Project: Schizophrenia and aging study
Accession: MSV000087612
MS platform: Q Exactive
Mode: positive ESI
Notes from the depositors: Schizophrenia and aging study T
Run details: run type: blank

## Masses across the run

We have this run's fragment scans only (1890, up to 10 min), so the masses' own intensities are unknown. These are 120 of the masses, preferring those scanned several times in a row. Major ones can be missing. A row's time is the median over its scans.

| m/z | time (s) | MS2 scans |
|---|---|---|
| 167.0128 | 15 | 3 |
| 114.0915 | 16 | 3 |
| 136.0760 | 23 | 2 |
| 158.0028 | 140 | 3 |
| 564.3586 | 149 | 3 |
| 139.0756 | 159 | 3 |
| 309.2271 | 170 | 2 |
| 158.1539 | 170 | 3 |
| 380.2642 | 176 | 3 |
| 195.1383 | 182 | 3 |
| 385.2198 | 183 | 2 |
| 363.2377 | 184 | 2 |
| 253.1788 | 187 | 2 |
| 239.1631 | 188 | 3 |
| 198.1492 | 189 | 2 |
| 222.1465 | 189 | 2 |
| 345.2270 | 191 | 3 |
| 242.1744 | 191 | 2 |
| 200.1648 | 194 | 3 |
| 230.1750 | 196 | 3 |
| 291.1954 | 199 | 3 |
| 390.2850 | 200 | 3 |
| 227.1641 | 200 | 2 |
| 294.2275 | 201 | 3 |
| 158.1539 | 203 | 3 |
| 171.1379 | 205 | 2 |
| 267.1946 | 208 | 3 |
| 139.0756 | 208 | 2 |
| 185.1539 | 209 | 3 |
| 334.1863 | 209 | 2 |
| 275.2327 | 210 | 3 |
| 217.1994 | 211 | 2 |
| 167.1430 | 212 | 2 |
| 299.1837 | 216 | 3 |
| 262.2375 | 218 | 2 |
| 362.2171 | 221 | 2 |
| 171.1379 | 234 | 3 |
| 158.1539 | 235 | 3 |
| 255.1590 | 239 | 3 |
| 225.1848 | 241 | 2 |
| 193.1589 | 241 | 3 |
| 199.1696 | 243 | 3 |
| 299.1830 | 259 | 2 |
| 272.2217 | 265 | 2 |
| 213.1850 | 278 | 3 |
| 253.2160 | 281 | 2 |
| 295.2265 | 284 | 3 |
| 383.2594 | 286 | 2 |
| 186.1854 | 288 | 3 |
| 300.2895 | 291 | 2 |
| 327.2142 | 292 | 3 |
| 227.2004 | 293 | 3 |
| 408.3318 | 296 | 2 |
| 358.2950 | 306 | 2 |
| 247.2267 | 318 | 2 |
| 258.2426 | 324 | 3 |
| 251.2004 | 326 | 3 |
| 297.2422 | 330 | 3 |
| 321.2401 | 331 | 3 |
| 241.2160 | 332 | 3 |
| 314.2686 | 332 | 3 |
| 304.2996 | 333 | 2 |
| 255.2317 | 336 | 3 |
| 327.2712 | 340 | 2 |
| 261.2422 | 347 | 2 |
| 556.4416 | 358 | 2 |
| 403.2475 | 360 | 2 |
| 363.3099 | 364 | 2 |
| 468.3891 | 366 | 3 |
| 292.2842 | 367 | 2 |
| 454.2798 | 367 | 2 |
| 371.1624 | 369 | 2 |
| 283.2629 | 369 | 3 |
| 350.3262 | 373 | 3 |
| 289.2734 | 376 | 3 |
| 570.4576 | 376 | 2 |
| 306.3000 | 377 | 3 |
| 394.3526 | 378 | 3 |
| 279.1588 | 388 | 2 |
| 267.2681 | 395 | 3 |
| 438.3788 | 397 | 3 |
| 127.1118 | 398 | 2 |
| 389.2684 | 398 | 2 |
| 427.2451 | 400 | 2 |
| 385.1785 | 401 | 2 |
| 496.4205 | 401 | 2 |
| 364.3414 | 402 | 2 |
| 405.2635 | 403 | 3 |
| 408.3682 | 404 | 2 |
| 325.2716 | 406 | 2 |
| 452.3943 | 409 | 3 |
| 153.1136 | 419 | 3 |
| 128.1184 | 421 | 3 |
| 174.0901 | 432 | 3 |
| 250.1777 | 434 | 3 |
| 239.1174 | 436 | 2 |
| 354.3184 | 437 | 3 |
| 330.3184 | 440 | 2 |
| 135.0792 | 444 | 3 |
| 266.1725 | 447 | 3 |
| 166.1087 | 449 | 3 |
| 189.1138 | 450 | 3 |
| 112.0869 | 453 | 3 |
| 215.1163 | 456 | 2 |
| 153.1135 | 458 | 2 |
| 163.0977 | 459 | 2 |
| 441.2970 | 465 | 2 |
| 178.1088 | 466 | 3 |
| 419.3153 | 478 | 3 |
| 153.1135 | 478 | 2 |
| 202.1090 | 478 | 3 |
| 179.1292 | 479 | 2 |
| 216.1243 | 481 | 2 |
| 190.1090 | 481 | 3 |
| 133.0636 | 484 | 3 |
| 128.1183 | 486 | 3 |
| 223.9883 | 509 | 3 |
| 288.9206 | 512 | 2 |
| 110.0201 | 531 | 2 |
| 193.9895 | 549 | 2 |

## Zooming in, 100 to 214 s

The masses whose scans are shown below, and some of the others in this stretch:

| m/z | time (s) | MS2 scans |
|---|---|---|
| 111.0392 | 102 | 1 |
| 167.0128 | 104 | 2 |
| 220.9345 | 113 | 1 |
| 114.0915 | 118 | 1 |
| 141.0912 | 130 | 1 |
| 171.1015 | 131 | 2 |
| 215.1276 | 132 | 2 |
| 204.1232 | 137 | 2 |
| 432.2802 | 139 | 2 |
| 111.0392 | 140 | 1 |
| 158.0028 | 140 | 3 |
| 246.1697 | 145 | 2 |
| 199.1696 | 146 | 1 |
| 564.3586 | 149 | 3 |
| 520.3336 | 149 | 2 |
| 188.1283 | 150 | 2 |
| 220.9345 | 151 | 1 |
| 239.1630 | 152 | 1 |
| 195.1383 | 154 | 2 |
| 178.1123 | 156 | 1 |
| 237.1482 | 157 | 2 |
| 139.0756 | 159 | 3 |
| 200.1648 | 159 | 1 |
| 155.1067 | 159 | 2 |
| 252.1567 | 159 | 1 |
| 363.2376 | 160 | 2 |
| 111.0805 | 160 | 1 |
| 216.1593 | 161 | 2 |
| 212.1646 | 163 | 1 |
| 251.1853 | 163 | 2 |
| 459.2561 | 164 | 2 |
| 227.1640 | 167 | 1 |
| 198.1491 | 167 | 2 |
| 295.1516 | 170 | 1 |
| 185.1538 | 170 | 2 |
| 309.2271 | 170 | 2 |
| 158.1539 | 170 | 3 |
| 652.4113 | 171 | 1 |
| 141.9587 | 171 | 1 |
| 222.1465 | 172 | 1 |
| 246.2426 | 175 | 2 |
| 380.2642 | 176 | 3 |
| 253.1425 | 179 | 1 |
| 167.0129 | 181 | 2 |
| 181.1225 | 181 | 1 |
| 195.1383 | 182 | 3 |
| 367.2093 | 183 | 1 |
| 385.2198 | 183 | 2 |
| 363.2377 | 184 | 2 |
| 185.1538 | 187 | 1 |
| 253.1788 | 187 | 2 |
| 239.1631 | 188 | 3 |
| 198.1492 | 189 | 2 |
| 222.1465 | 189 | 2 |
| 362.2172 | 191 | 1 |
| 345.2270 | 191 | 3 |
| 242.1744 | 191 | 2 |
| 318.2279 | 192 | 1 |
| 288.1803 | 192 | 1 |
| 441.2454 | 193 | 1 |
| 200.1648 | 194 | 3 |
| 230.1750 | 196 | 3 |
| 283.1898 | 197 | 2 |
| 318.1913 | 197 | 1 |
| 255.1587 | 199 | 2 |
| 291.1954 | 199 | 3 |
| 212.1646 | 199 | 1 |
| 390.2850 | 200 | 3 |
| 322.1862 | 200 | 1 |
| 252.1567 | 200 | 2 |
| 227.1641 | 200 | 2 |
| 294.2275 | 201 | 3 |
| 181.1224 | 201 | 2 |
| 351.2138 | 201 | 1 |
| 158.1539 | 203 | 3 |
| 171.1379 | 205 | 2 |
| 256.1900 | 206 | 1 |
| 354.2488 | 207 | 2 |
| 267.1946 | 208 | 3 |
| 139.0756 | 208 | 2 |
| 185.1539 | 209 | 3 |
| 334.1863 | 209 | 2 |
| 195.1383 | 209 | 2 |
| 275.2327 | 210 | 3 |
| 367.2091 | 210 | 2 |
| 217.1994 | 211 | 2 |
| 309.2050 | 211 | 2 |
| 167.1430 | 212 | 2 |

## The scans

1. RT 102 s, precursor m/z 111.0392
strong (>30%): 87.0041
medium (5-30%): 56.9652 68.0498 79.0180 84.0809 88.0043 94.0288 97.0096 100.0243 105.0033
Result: Formula: undetermined. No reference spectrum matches.

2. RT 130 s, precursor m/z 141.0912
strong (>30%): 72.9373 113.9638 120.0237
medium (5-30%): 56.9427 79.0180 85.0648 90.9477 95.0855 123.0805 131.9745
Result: Ion formula probably C8H13O2+. This ion alone may not settle the call. Much of the strong signal is not assigned to this ion.

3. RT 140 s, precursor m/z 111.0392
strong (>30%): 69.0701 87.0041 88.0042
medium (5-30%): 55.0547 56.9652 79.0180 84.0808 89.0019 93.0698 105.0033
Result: Formula: undetermined. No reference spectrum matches.

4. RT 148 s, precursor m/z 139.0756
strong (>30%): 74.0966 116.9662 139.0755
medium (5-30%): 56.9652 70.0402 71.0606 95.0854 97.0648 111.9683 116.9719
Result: Precursor loses C2H2O to 97.0648, CO2 to 95.0854. Small ions: 97.0648 C6H9O+, 95.0854 C7H11+, 74.0966 C4H12N+, 71.0606 C3H7N2+, 70.0402 C2H4N3+. Formula: undetermined. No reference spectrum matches.

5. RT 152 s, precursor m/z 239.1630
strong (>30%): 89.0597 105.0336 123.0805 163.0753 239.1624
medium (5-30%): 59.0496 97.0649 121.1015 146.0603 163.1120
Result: Small ions: 163.1120 C11H15O+, 97.0649 C6H9O+, 89.0597 C4H9O2+, 59.0496 C3H7O+. Formula: undetermined. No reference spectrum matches.

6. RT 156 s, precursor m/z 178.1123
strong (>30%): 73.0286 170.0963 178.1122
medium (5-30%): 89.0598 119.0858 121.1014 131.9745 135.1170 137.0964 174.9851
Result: Formula: undetermined. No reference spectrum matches.

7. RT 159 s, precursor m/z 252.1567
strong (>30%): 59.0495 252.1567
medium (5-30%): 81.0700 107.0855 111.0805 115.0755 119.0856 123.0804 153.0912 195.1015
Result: Composition C12H23NNaO3+; not identified further. This ion alone may not settle the call. (p = 0.98).
Peak formulas, by exact mass: m/z 252.1567 precursor; m/z 153.0912 C9H13O2+; m/z 119.0856 C9H11+; m/z 115.0755 C6H11O2+ loss of C6H12NNaO; m/z 111.0805 C7H11O+ loss of C5H12NNaO2; m/z 107.0855 C8H11+; m/z 81.0700 C6H9+ loss of C6H14NNaO3; m/z 59.0495 C3H7O+ loss of C9H16NNaO2

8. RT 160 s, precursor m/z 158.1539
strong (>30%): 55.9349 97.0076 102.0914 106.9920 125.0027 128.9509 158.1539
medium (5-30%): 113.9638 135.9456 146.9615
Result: Ion formula probably C9H20NO+. Much of the strong signal is not assigned to this ion.

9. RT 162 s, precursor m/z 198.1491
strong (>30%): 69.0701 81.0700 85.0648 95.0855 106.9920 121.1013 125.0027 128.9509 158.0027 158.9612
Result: Ion formula probably C11H20NO2+. This scan alone may not settle the call. (p = 0.75).
Peak formulas, by exact mass: m/z 95.0855 C7H11+ loss of C4H9NO2; m/z 85.0648 C5H9O+ loss of C6H11NO; m/z 81.0700 C6H9+ loss of C5H11NO2; m/z 69.0701 C5H9+ loss of C6H11NO2

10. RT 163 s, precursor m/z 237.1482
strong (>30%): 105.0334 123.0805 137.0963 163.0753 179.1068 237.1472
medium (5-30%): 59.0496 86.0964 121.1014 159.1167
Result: The ion is best explained as C14H21O3+.
Peak formulas, by exact mass: m/z 237.1472 precursor; m/z 179.1068 C11H15O2+ loss of C3H6O; m/z 163.0753 C10H11O2+ loss of C4H10O; m/z 159.1167 C12H15+ loss of C2H6O3; m/z 137.0963 C9H13O+ loss of C5H8O2; m/z 105.0334 C7H5O+ loss of C7H16O2; m/z 59.0496 C3H7O+ loss of C11H14O2

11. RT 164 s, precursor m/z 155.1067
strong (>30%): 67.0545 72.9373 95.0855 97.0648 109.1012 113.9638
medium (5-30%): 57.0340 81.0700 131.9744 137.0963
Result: Composition C9H15O2+; not identified further. (p = 1.00).
Peak formulas, by exact mass: m/z 137.0963 C9H13O+ loss of H2O; m/z 109.1012 C8H13+ loss of CH2O2; m/z 97.0648 C6H9O+ loss of C3H6O; m/z 95.0855 C7H11+ loss of C2H4O2; m/z 81.0700 C6H9+ loss of C3H6O2; m/z 67.0545 C5H7+ loss of C4H8O2; m/z 57.0340 C3H5O+ loss of C6H10O
Ranked candidates: 5-pentyl-3H-furan-2-one, CCCCCC1=CCC(=O)O1 as [M+H]+, p=0.05; 4-oxononanoic acid, CCCCCC(=O)CCC(=O)O as [M+H-H2O]+, p=0.05; something else, p=0.90

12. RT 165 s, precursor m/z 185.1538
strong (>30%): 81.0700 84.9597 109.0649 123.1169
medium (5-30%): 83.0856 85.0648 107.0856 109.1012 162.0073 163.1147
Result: Ion C11H21O2+, likely [M+H]+ of C11H20O2; structure open. (p = 0.81).
Peak formulas, by exact mass: m/z 109.1012 C8H13+ loss of C3H8O2; m/z 107.0856 C8H11+; m/z 85.0648 C5H9O+ loss of C6H12O; m/z 83.0856 C6H11+ loss of C5H10O2; m/z 81.0700 C6H9+ loss of C5H12O2

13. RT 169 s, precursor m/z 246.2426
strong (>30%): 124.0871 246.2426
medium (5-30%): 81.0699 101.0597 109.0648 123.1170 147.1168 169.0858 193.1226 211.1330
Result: Ion formula probably C14H32NO2+. This spectrum alone may not be enough to confirm it.

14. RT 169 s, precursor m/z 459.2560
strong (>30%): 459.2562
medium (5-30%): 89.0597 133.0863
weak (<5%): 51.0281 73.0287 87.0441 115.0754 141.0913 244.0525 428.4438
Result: Small ions: 141.0913 C8H13O2+, 133.0863 C6H13O3+, 115.0754 C6H11O2+, 89.0597 C4H9O2+, 87.0441 C4H7O2+, 73.0287 C3H5O2+. Tentative formulas, best first: C21H40NaO9+, score 0.49. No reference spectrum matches.

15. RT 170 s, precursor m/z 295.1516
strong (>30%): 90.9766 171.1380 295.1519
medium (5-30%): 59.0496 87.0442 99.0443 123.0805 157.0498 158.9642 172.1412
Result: Composition C14H24NaO5+; not identified further. This ion alone may not settle the call. (p = 0.98).
Peak formulas, by exact mass: m/z 295.1519 precursor; m/z 171.1380 C10H19O2+ loss of C4H5NaO3; m/z 157.0498 C7H9O4+ loss of C7H15NaO; m/z 99.0443 C5H7O2+ loss of C9H17NaO3; m/z 87.0442 C4H7O2+; m/z 59.0496 C3H7O+

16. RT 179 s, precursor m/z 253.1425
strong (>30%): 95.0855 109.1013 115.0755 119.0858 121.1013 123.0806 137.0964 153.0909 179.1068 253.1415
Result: Small ions: 137.0964 C9H13O+, 119.0858 C9H11+, 115.0755 C6H11O2+, 109.1013 C8H13+, 95.0855 C7H11+. Tentative formulas, best first: C14H21O4+, score 0.40. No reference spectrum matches. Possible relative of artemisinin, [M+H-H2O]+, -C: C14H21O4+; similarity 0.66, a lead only.

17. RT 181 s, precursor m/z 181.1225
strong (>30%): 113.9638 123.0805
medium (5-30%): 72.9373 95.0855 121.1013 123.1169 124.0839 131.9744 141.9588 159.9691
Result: Ion formula probably C11H17O2+. This scan alone may not settle the call. Much of the strong signal is not assigned to this ion.

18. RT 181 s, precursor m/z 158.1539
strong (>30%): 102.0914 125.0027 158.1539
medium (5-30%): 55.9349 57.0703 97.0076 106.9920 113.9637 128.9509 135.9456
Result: Ion formula probably C9H20NO+. This spectrum alone may not be enough to confirm it.

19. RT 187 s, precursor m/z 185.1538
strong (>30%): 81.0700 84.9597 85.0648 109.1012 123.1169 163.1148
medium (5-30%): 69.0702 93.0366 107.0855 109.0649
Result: Ion C11H21O2+, likely [M+H]+ of C11H20O2; structure open. (p = 0.82).
Peak formulas, by exact mass: m/z 109.1012 C8H13+ loss of C3H8O2; m/z 107.0855 C8H11+; m/z 85.0648 C5H9O+ loss of C6H12O; m/z 81.0700 C6H9+ loss of C5H12O2; m/z 69.0702 C5H9+ loss of C6H12O2

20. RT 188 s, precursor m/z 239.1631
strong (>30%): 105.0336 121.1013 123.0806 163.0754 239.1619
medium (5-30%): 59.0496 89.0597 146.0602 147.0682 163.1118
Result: Ion formula probably C14H23O3+. (p = 0.59).
Peak formulas, by exact mass: m/z 239.1619 precursor; m/z 163.1118 C11H15O+ loss of C3H8O2; m/z 105.0336 C7H5O+; m/z 59.0496 C3H7O+ loss of C11H16O2
Ranked candidates for C14H22O3 [M+H]+: 2-[(3S,4R)-4-methyl-2-oxo-3-(3-oxobutyl)cyclohexyl]propanal, CC(=O)CCC1C(=O)C(C(C)C=O)CCC1C, p=0.10; 2,6-dimethyl-2,6-bis(2-oxopropyl)cyclohexan-1-one, CC(=O)CC1(C)CCCC(C)(CC(C)=O)C1=O, p=0.06; something else, p=0.84

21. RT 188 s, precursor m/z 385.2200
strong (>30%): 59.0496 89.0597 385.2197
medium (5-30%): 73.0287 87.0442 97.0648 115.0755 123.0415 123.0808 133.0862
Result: Ion formula probably C18H34NaO7+. This ion alone may not settle the call. (p = 0.66).
Peak formulas, by exact mass: m/z 385.2197 precursor; m/z 133.0862 C6H13O3+; m/z 123.0415 C5H8NaO2+; m/z 115.0755 C6H11O2+; m/z 97.0648 C6H9O+; m/z 89.0597 C4H9O2+; m/z 87.0442 C4H7O2+; m/z 73.0287 C3H5O2+; m/z 59.0496 C3H7O+

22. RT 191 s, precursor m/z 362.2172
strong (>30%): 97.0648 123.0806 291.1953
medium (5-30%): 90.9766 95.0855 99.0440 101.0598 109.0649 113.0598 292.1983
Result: Ion C17H32NO7+, likely [M+NH4]+ of C17H28O7; structure open. This scan alone may not settle the call. (p = 0.73).
Peak formulas, by exact mass: m/z 113.0598 C6H9O2+; m/z 109.0649 C7H9O+; m/z 101.0598 C5H9O2+; m/z 99.0440 C5H7O2+; m/z 97.0648 C6H9O+; m/z 95.0855 C7H11+

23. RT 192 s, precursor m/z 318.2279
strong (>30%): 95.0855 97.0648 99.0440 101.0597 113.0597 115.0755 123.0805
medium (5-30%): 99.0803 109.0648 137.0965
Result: Ion formula probably C16H32NO5+. (p = 0.55).
Peak formulas, by exact mass: m/z 137.0965 C9H13O+; m/z 115.0755 C6H11O2+; m/z 113.0597 C6H9O2+; m/z 109.0648 C7H9O+; m/z 101.0597 C5H9O2+; m/z 99.0803 C6H11O+; m/z 99.0440 C5H7O2+; m/z 97.0648 C6H9O+; m/z 95.0855 C7H11+

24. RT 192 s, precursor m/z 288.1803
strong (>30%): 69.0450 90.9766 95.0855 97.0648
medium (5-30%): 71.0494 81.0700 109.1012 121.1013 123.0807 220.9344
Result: Ion formula probably C14H26NO5+. (p = 0.58).
Peak formulas, by exact mass: m/z 109.1012 C8H13+ loss of C6H13NO5; m/z 97.0648 C6H9O+ loss of C8H17NO4; m/z 95.0855 C7H11+ loss of C7H15NO5; m/z 81.0700 C6H9+; m/z 71.0494 C4H7O+

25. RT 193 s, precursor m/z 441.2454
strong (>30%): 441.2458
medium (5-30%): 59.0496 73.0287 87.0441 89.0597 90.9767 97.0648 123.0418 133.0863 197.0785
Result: Small ions: 133.0863 C6H13O3+, 97.0648 C6H9O+, 89.0597 C4H9O2+, 87.0441 C4H7O2+, 73.0287 C3H5O2+, 59.0496 C3H7O+. Formula: undetermined. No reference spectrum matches.

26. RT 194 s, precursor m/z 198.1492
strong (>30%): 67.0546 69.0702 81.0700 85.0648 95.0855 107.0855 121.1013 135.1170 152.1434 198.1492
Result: Ion formula probably C11H20NO2+. (p = 0.79).
Peak formulas, by exact mass: m/z 198.1492 precursor; m/z 152.1434 C10H18N+ loss of CH2O2; m/z 135.1170 C10H15+ loss of CH5NO2; m/z 107.0855 C8H11+ loss of C3H9NO2; m/z 95.0855 C7H11+ loss of C4H9NO2; m/z 85.0648 C5H9O+ loss of C6H11NO; m/z 81.0700 C6H9+ loss of C5H11NO2; m/z 69.0702 C5H9+ loss of C6H11NO2; m/z 67.0546 C5H7+ loss of C6H13NO2

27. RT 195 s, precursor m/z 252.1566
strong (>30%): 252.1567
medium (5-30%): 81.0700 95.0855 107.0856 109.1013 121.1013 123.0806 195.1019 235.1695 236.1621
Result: Ion C12H23NNaO3+, likely [M+Na]+ of C12H23NO3; structure open. (p = 0.87). Class: Fatty Acyls. This ion alone may not settle the call.
Peak formulas, by exact mass: m/z 252.1567 precursor; m/z 109.1013 C8H13+ loss of C4H10NNaO3; m/z 107.0856 C8H11+; m/z 95.0855 C7H11+ loss of C5H12NNaO3; m/z 81.0700 C6H9+ loss of C6H14NNaO3

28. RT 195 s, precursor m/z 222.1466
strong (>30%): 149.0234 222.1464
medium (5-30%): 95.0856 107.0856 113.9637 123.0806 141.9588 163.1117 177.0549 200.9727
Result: Composition C11H21NNaO2+; not identified further. This ion alone may not settle the call. Much of the strong signal is not assigned to this ion.

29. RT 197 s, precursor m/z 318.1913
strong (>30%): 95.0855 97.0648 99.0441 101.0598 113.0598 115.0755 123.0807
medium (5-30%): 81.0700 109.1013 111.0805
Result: Ion C15H28NO6+, likely [M+NH4]+ of C15H24O6; structure open. (p = 0.82).
Peak formulas, by exact mass: m/z 115.0755 C6H11O2+; m/z 113.0598 C6H9O2+; m/z 111.0805 C7H11O+; m/z 109.1013 C8H13+; m/z 101.0598 C5H9O2+; m/z 99.0441 C5H7O2+; m/z 97.0648 C6H9O+; m/z 95.0855 C7H11+; m/z 81.0700 C6H9+

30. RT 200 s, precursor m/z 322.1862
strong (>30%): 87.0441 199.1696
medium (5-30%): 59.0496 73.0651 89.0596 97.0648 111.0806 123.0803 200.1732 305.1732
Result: Ion C14H28NO7+, likely [M+NH4]+ of C14H24O7; structure open. (p = 0.81).
Peak formulas, by exact mass: m/z 199.1696 C12H23O2+ loss of C2H5NO5; m/z 111.0806 C7H11O+; m/z 97.0648 C6H9O+; m/z 89.0596 C4H9O2+; m/z 87.0441 C4H7O2+; m/z 73.0651 C4H9O+; m/z 59.0496 C3H7O+

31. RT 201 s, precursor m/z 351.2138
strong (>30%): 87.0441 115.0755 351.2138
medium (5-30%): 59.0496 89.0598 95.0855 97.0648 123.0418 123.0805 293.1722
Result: Ion C18H32NaO5+, likely [M+Na]+ of C18H32O5; structure open. This scan alone may not settle the call. (p = 0.78).
Peak formulas, by exact mass: m/z 351.2138 precursor; m/z 293.1722 C15H26NaO4+ loss of C3H6O; m/z 123.0418 C5H8NaO2+; m/z 115.0755 C6H11O2+; m/z 97.0648 C6H9O+; m/z 95.0855 C7H11+; m/z 87.0441 C4H7O2+; m/z 59.0496 C3H7O+

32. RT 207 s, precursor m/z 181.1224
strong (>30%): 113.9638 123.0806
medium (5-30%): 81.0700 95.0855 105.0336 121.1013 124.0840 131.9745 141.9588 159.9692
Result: Ion formula probably C11H17O2+. This ion alone may not settle the call. Much of the strong signal is not assigned to this ion.

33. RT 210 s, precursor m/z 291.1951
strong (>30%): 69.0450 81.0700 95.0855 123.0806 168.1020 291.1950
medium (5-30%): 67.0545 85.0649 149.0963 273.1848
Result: Composition C18H27O3+; not identified further. (p = 1.00).
Peak formulas, by exact mass: m/z 291.1950 precursor; m/z 273.1848 C18H25O2+ loss of H2O; m/z 149.0963 C10H13O+ loss of C8H14O2; m/z 95.0855 C7H11+ loss of C11H16O3; m/z 85.0649 C5H9O+; m/z 81.0700 C6H9+; m/z 67.0545 C5H7+

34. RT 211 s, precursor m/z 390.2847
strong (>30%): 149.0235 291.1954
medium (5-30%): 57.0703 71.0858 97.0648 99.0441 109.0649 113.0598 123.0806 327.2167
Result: Small ions: 113.0598 C6H9O2+, 109.0649 C7H9O+, 99.0441 C5H7O2+, 97.0648 C6H9O+, 71.0858 C5H11+, 57.0703 C4H9+. Formula: undetermined. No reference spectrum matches.

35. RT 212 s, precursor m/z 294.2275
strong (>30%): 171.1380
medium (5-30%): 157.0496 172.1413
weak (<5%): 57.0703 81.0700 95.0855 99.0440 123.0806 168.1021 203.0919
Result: Ion C14H32NO5+, likely [M+NH4]+ of C14H28O5; structure open. Much of the strong signal is not assigned to this ion.

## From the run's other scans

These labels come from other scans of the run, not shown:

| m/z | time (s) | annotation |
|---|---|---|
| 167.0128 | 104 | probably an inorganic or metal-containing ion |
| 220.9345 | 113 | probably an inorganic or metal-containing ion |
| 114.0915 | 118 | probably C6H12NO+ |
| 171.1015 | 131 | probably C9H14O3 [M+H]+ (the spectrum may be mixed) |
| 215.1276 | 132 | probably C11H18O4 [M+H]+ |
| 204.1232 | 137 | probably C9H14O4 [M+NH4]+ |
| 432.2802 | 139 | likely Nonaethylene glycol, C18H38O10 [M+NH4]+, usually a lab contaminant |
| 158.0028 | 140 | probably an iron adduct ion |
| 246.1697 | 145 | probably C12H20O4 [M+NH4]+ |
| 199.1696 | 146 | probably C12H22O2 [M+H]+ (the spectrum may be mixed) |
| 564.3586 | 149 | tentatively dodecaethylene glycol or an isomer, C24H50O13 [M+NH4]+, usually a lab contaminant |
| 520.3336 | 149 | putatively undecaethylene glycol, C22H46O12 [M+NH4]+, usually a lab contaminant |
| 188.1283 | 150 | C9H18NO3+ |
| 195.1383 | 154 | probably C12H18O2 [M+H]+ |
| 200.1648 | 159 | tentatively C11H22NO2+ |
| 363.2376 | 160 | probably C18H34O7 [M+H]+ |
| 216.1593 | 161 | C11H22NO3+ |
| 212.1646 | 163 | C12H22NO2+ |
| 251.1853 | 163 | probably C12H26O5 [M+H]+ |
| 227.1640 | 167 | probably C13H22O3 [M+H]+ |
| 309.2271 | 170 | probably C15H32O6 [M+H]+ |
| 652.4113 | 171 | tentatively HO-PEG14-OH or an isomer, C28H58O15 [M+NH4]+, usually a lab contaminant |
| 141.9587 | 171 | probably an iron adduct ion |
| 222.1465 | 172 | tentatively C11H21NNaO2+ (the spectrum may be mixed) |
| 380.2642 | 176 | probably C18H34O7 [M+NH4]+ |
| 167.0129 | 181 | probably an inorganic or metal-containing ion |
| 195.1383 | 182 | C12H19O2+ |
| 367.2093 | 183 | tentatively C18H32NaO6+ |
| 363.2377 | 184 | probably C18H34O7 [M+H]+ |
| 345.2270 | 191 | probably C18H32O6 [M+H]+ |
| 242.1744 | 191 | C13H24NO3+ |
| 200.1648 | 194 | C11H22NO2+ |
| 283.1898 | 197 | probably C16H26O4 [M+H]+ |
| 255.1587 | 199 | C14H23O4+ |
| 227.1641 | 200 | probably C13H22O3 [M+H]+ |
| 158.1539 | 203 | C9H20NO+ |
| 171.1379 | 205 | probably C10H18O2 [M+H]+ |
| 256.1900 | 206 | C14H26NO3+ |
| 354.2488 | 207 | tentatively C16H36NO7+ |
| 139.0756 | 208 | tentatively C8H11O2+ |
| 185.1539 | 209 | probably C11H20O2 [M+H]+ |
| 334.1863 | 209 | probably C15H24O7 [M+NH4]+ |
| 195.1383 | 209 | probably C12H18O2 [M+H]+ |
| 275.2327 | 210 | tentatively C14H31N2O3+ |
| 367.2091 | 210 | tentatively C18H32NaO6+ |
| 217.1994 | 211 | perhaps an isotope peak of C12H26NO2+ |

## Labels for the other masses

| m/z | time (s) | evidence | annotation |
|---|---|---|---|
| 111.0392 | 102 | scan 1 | unassigned |
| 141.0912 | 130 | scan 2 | tentatively C8H13O2+ (the spectrum may be mixed) |
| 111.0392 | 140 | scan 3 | unassigned |
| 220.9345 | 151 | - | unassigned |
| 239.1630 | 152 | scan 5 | unassigned |
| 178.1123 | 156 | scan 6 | unassigned |
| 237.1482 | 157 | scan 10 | C14H21O3+ |
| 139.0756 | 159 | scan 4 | unassigned |
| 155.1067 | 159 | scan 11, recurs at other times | C9H15O2+ (perhaps background, or a peak's tail) |
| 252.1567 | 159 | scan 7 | probably C12H23NNaO3+ |
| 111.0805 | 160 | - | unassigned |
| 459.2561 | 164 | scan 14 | unassigned |
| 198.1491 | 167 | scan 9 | tentatively C11H20NO2+ |
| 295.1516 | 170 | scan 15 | probably C14H24NaO5+ |
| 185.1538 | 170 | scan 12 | probably C11H20O2 [M+H]+ |
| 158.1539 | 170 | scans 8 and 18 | tentatively C9H20NO+ (the spectrum may be mixed) |
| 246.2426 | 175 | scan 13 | tentatively C14H32NO2+ |
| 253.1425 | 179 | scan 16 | unassigned |
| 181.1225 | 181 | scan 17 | tentatively C11H17O2+ (the spectrum may be mixed) |
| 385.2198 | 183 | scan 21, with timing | probably [M+Na]+ of the molecule that gives 363.2377 (C18H34O7) |
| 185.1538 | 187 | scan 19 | probably C11H20O2 [M+H]+ |
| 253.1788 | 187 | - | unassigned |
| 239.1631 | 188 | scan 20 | tentatively C14H23O3+ |
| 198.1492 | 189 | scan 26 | tentatively C11H20NO2+ |
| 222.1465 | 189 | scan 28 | probably C11H21NNaO2+ (the spectrum may be mixed) |
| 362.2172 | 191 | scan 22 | probably C17H28O7 [M+NH4]+ |
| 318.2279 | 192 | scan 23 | tentatively C16H32NO5+ |
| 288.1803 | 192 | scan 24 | tentatively C14H26NO5+ |
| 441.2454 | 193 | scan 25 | unassigned |
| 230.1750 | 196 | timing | probably [M+H]+ of the molecule that gives 252.1567 (C12H23NO3) |
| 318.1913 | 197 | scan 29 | probably C15H24O6 [M+NH4]+ |
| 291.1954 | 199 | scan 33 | C18H27O3+ |
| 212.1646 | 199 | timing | probably [M+H-H2O]+ of the molecule that gives 252.1567 (C12H23NO3) |
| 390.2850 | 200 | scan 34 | unassigned |
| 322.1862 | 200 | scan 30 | probably C14H24O7 [M+NH4]+ |
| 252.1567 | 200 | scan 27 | probably C12H23NO3 [M+Na]+ |
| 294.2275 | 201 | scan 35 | probably C14H28O5 [M+NH4]+ (the spectrum may be mixed) |
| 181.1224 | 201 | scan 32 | tentatively C11H17O2+ (the spectrum may be mixed) |
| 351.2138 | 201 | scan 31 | probably C18H32O5 [M+Na]+ |
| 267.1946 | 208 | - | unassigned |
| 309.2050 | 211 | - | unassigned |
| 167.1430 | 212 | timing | probably [M+H-H2O]+ of the molecule that gives 185.1539 (C11H20O2) |

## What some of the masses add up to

- At 184 s, 2 masses probably come from one molecule, C18H34O7: 363.2377 [M+H]+ and 385.2198 [M+Na]+.
- At 200 s, 3 masses probably come from one molecule, C12H23NO3: 252.1567 [M+Na]+, 230.1750 [M+H]+ and 212.1646 [M+H-H2O]+.
- At 209 s, 2 masses probably come from one molecule, C11H20O2: 185.1539 [M+H]+ and 167.1430 [M+H-H2O]+.